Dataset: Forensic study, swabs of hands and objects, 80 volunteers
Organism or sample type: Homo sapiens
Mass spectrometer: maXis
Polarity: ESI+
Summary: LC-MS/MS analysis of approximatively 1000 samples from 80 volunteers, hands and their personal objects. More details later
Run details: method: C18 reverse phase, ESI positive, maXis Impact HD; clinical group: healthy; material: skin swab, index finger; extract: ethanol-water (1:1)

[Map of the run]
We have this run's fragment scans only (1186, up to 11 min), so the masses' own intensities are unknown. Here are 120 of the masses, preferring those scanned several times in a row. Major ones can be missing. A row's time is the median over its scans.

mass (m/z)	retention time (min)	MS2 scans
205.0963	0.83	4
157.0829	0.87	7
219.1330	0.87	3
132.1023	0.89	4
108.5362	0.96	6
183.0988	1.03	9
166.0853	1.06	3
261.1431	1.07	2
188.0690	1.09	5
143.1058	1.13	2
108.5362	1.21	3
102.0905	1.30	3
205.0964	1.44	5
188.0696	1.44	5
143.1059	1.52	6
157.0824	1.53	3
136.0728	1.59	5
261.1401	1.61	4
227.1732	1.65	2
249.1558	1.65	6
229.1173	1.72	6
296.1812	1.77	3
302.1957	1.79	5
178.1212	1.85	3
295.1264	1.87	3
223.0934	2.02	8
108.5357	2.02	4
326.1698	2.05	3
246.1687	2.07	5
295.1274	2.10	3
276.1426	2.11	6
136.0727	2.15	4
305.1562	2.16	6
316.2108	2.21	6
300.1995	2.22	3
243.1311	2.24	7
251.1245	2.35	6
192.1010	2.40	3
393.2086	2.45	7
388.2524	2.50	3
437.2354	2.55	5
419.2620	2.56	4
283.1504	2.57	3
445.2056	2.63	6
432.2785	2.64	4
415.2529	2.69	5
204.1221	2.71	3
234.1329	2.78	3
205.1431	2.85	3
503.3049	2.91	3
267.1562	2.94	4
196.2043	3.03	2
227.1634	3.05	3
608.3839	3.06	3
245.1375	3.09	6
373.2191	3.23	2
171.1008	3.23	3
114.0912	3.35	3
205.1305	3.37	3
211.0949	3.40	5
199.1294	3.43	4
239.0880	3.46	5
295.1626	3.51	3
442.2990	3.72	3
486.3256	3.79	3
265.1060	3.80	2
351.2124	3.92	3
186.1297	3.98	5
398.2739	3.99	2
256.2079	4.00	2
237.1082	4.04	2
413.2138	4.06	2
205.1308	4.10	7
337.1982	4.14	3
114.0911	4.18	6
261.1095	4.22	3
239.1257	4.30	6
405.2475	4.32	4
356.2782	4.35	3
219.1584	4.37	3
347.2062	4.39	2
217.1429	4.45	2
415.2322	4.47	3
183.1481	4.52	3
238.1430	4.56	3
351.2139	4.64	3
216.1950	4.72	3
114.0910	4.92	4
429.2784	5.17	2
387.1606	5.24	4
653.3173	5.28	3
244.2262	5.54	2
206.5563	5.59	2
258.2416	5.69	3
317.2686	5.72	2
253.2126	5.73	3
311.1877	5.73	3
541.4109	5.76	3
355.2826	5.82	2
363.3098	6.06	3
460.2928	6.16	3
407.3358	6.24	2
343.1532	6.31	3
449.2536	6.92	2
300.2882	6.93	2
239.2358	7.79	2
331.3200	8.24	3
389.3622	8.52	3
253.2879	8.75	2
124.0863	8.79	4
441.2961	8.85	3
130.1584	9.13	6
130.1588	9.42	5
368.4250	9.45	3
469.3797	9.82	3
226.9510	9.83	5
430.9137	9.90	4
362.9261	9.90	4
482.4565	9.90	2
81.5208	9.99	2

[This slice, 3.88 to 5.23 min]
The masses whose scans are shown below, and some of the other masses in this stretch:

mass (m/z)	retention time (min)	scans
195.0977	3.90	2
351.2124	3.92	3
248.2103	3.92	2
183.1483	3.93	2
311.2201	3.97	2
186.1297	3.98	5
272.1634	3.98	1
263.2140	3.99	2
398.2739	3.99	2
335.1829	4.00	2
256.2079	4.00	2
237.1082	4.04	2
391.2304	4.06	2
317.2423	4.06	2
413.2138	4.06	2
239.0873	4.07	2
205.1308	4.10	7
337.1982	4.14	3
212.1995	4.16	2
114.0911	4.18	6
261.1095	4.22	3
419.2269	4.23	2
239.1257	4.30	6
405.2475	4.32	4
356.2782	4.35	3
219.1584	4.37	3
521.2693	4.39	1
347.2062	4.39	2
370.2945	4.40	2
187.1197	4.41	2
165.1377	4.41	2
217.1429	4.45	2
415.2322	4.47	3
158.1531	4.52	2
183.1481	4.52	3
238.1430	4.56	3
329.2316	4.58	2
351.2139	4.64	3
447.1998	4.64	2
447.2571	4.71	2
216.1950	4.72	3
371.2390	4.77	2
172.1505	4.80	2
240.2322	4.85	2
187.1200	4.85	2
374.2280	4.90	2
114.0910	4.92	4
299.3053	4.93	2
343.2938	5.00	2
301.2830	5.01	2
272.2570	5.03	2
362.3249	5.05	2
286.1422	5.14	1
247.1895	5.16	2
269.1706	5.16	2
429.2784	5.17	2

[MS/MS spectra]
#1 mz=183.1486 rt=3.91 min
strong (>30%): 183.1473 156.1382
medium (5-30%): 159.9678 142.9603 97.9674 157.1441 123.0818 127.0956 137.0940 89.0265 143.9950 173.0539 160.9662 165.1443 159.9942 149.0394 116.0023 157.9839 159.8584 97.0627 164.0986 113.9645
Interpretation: Ion formula probably C10H19N2O+. Much of the strong signal is not assigned to this ion.

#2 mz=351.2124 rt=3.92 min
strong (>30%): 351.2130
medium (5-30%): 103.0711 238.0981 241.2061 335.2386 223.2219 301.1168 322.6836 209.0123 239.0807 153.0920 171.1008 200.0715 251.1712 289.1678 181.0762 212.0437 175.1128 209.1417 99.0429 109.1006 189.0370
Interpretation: Ion formula probably C18H32NaO5+. This ion alone may not settle the call.

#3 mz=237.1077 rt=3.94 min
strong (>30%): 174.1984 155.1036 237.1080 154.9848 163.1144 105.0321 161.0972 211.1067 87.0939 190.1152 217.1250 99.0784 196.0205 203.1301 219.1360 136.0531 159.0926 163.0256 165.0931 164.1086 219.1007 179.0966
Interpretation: Ion formula probably C11H18NaO4+. This ion alone may not settle the call. Much of the strong signal is not assigned to this ion.

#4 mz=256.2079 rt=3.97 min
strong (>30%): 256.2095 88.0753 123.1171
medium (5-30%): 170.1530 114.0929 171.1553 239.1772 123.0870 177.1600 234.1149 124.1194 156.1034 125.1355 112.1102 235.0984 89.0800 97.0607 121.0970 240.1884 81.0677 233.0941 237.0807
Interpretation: Small ions: 123.1171 C9H15+.

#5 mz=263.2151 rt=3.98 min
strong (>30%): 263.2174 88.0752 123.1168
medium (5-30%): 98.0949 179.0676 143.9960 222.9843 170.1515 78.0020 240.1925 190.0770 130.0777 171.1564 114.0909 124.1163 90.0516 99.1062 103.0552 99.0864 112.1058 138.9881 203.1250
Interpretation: Small ions: 88.0752 C4H10NO+.

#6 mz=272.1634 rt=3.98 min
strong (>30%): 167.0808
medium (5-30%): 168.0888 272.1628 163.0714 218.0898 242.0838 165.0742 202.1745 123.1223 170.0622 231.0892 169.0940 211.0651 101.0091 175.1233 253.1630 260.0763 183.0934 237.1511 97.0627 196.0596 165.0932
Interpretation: Ion formula probably C17H22NO2+. Much of the strong signal is not assigned to this ion.

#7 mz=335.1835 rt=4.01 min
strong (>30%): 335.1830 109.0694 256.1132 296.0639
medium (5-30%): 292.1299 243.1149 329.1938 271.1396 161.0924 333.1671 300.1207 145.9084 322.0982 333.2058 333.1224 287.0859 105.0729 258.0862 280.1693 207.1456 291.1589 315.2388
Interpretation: Ion formula probably C17H28NaO5+. This ion alone may not settle the call. Much of the strong signal is not assigned to this ion.

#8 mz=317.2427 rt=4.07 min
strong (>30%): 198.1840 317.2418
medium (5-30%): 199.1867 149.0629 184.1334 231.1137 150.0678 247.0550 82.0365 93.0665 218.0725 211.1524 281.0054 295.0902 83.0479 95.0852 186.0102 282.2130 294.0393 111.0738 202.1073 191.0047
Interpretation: Small ions: 95.0852 C7H11+. Ranked ion formulas (unconfirmed): C16H33N2O4+ 0.18.

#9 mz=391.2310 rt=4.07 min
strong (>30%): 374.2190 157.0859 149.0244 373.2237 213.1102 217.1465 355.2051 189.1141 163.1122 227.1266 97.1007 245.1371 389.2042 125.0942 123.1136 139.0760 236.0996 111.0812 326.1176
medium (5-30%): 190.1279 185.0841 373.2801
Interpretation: Ion formula probably C20H33F2O5+. This scan alone may not settle the call.

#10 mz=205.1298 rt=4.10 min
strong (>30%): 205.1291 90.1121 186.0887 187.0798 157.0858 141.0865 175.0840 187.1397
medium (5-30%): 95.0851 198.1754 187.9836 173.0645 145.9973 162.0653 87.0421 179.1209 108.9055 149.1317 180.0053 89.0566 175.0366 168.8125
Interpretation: Small ions: 95.0851 C7H11+.

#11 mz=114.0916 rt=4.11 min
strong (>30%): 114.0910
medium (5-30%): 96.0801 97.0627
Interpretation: C6H12NO+; most likely C6H11NO as [M+H]+. No structure assigned. This scan alone may not settle the call. (p = 0.86).
Peak assignments:
- 114.0910 precursor
- 96.0801 C6H10N+ (H2O lost)

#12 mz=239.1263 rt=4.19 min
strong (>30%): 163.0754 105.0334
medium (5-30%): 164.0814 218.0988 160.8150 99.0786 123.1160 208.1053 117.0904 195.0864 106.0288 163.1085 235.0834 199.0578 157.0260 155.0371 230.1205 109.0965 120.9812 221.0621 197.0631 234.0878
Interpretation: C13H19O4+; most likely C13H18O4 as [M+H]+. No structure assigned. (p = 0.83).
Peak assignments:
- 163.0754 C10H11O2+ (C3H8O2 lost)
- 123.1160 C9H15+
- 117.0904 C6H13O2+
- 105.0334 C7H5O+
Possible structures for C13H18O4 [M+H]+ (probability):
- 1-(2-hydroxypropoxy)propan-2-yl benzoate, CC(O)COCC(C)OC(=O)c1ccccc1: 38%
- 1-(1-hydroxypropan-2-yloxy)propan-2-yl benzoate, CC(CO)OCC(C)OC(=O)c1ccccc1: 11%
- none of these: 51%

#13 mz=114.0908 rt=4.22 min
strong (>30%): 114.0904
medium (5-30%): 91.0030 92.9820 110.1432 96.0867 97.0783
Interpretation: Ion formula probably C6H12NO+.

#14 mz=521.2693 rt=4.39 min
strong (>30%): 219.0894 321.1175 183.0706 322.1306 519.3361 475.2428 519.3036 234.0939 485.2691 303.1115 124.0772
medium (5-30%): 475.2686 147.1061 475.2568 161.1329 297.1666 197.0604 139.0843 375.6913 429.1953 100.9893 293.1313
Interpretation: Small ions: 161.1329 C12H17+.

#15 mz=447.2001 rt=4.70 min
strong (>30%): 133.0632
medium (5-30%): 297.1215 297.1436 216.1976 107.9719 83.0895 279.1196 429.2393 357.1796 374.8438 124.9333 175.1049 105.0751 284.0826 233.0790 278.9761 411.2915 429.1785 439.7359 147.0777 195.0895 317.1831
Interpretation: Ion formula probably C24H31O8+. The call may need more than this one scan. Much of the strong signal is not assigned to this ion.

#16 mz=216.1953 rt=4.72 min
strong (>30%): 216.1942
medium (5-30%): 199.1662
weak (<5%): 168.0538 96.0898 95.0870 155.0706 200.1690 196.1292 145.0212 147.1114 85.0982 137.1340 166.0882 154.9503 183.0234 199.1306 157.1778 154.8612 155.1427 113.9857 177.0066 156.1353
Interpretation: Ion formula C12H26NO2+; adduct and structure open.

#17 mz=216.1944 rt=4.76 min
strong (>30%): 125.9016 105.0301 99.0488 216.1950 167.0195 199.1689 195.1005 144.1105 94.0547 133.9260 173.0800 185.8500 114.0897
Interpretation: Ion formula C12H26NO2+; adduct and structure open. This scan alone may not settle the call. Much of the strong signal is not assigned to this ion.

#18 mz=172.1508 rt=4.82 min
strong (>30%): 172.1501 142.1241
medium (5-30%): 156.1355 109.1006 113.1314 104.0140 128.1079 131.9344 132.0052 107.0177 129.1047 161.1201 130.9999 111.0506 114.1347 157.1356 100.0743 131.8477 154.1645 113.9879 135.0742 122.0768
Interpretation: Unassigned.

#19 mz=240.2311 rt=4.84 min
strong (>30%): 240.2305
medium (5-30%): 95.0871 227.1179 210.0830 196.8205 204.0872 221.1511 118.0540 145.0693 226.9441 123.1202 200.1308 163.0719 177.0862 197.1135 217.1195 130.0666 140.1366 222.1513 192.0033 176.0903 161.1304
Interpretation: Ion formula probably C15H30NO+. This scan alone may not settle the call. Much of the strong signal is not assigned to this ion.

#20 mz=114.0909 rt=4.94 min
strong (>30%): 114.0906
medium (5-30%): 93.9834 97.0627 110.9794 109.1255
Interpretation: Ion formula C6H12NO+; adduct and structure open.

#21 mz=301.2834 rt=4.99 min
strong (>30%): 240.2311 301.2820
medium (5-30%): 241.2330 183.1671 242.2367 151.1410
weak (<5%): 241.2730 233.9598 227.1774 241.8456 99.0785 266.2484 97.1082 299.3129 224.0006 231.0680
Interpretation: Tentatively lauramidopropyl dimethylamine oxide, CCCCCCCCCCCC(=O)NCCC[N+](C)(C)[O-] or a related isomer (C17H36N2O2, [M+H]+). This scan alone may not settle the call. (p = 0.70).
Peak assignments:
- 301.2820 precursor
- 240.2311 C15H30NO+ (C2H7NO lost)

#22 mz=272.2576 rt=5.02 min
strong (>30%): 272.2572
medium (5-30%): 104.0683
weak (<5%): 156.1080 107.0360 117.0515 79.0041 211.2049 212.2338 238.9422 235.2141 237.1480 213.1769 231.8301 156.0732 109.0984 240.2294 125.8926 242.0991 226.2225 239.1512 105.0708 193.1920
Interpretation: Ion formula probably C16H34NO2+.

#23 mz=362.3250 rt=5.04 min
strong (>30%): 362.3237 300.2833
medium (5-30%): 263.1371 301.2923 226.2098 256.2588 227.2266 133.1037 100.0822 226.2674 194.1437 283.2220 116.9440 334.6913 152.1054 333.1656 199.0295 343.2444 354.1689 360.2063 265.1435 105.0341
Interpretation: Ion formula probably C20H44NO4+. This scan alone may not settle the call.

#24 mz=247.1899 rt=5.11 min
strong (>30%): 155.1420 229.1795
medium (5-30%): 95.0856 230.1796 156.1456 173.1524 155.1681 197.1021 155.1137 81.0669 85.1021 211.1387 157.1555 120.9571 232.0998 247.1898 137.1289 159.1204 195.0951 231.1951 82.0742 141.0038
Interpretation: Tentatively the lipid MG 10:0 (C13H26O4, [M+H]+). This scan alone may not settle the call. (p = 0.52).
Peak assignments:
- 247.1898 precursor
- 229.1795 C13H25O3+ (H2O lost)
- 173.1524 C10H21O2+ (C3H6O2 lost)
- 155.1420 C10H19O+ (C3H8O3 lost)
- 95.0856 C7H11+
- 85.1021 C6H13+

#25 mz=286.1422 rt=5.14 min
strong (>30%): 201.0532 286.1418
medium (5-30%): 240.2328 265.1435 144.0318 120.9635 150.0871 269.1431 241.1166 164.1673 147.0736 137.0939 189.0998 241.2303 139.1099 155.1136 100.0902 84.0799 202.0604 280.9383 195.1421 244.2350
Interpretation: Tentatively Piperine, O=C(C=CC=Cc1ccc2c(c1)OCO2)N1CCCCC1 (C17H19NO3, [M+H]+). Much of the strong signal is not assigned to this ion.

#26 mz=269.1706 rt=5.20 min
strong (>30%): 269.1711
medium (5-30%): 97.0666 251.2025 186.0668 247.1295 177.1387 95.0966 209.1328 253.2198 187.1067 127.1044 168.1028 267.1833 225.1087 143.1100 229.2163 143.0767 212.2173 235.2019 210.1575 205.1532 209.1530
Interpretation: Comes out with scan 24, and the two masses fit one molecule, C13H26O4, as [M+H]+ there and [M+Na]+ here. So this ion is probably C13H26NaO4+.

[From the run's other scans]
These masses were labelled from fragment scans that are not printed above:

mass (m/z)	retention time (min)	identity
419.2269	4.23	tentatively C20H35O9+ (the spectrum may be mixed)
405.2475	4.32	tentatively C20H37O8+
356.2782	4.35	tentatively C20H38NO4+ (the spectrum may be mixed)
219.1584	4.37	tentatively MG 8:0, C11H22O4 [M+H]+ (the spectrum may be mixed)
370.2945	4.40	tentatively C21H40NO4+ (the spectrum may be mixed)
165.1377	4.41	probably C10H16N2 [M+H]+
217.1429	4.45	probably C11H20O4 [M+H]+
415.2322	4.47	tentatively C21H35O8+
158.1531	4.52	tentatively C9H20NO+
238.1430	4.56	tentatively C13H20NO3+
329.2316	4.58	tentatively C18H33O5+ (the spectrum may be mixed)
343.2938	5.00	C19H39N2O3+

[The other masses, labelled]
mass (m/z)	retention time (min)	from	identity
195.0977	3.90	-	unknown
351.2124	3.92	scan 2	tentatively C18H32NaO5+
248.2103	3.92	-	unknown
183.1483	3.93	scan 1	tentatively C10H19N2O+ (the spectrum may be mixed)
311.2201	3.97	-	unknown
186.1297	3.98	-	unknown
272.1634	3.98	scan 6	tentatively C17H22NO2+ (the spectrum may be mixed)
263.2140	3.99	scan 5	unknown
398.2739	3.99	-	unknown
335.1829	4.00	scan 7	tentatively C17H28NaO5+ (the spectrum may be mixed)
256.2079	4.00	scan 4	unknown
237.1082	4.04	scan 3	tentatively C11H18NaO4+ (the spectrum may be mixed)
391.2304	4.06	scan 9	tentatively C20H33F2O5+
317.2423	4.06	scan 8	unknown
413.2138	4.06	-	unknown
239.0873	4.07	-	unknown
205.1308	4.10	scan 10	unknown
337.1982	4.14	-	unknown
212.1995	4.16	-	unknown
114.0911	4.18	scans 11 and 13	probably C6H11NO [M+H]+
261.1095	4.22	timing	probably [M+Na]+ of the molecule that gives 239.1257 (C13H18O4)
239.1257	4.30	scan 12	probably C13H18O4 [M+H]+
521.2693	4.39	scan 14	unknown
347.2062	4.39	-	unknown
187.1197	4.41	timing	probably [M+Na]+ of the molecule that gives 165.1377 (C10H16N2)
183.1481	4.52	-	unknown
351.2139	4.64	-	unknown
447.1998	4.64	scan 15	tentatively C24H31O8+ (the spectrum may be mixed)
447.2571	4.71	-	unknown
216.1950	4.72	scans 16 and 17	probably C12H26NO2+
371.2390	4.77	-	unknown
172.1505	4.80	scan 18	unknown
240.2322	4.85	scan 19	tentatively C15H30NO+ (the spectrum may be mixed)
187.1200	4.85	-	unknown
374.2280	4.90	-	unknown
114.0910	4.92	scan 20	probably C6H12NO+
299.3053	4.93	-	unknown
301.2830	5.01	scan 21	tentatively lauramidopropyl dimethylamine oxide or an isomer, C17H36N2O2 [M+H]+, usually a lab contaminant
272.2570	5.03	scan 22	tentatively C16H34NO2+
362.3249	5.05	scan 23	tentatively C20H44NO4+
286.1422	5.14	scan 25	tentatively Piperine, C17H19NO3 [M+H]+ (the spectrum may be mixed)
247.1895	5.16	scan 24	tentatively MG 10:0, C13H26O4 [M+H]+
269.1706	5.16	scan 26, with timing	probably [M+Na]+ of the molecule that gives 247.1895 (tentatively MG 10:0)
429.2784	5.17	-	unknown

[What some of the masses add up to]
- At 4.30 min, 2 masses probably come from one molecule, C13H18O4: 239.1257 [M+H]+ and 261.1095 [M+Na]+.
- At 4.41 min, 2 masses probably come from one molecule, C10H16N2: 165.1377 [M+H]+ and 187.1197 [M+Na]+.
- At 5.16 min, 2 masses probably come from one molecule, tentatively MG 10:0 (C13H26O4): 247.1895 [M+H]+ and 269.1706 [M+Na]+.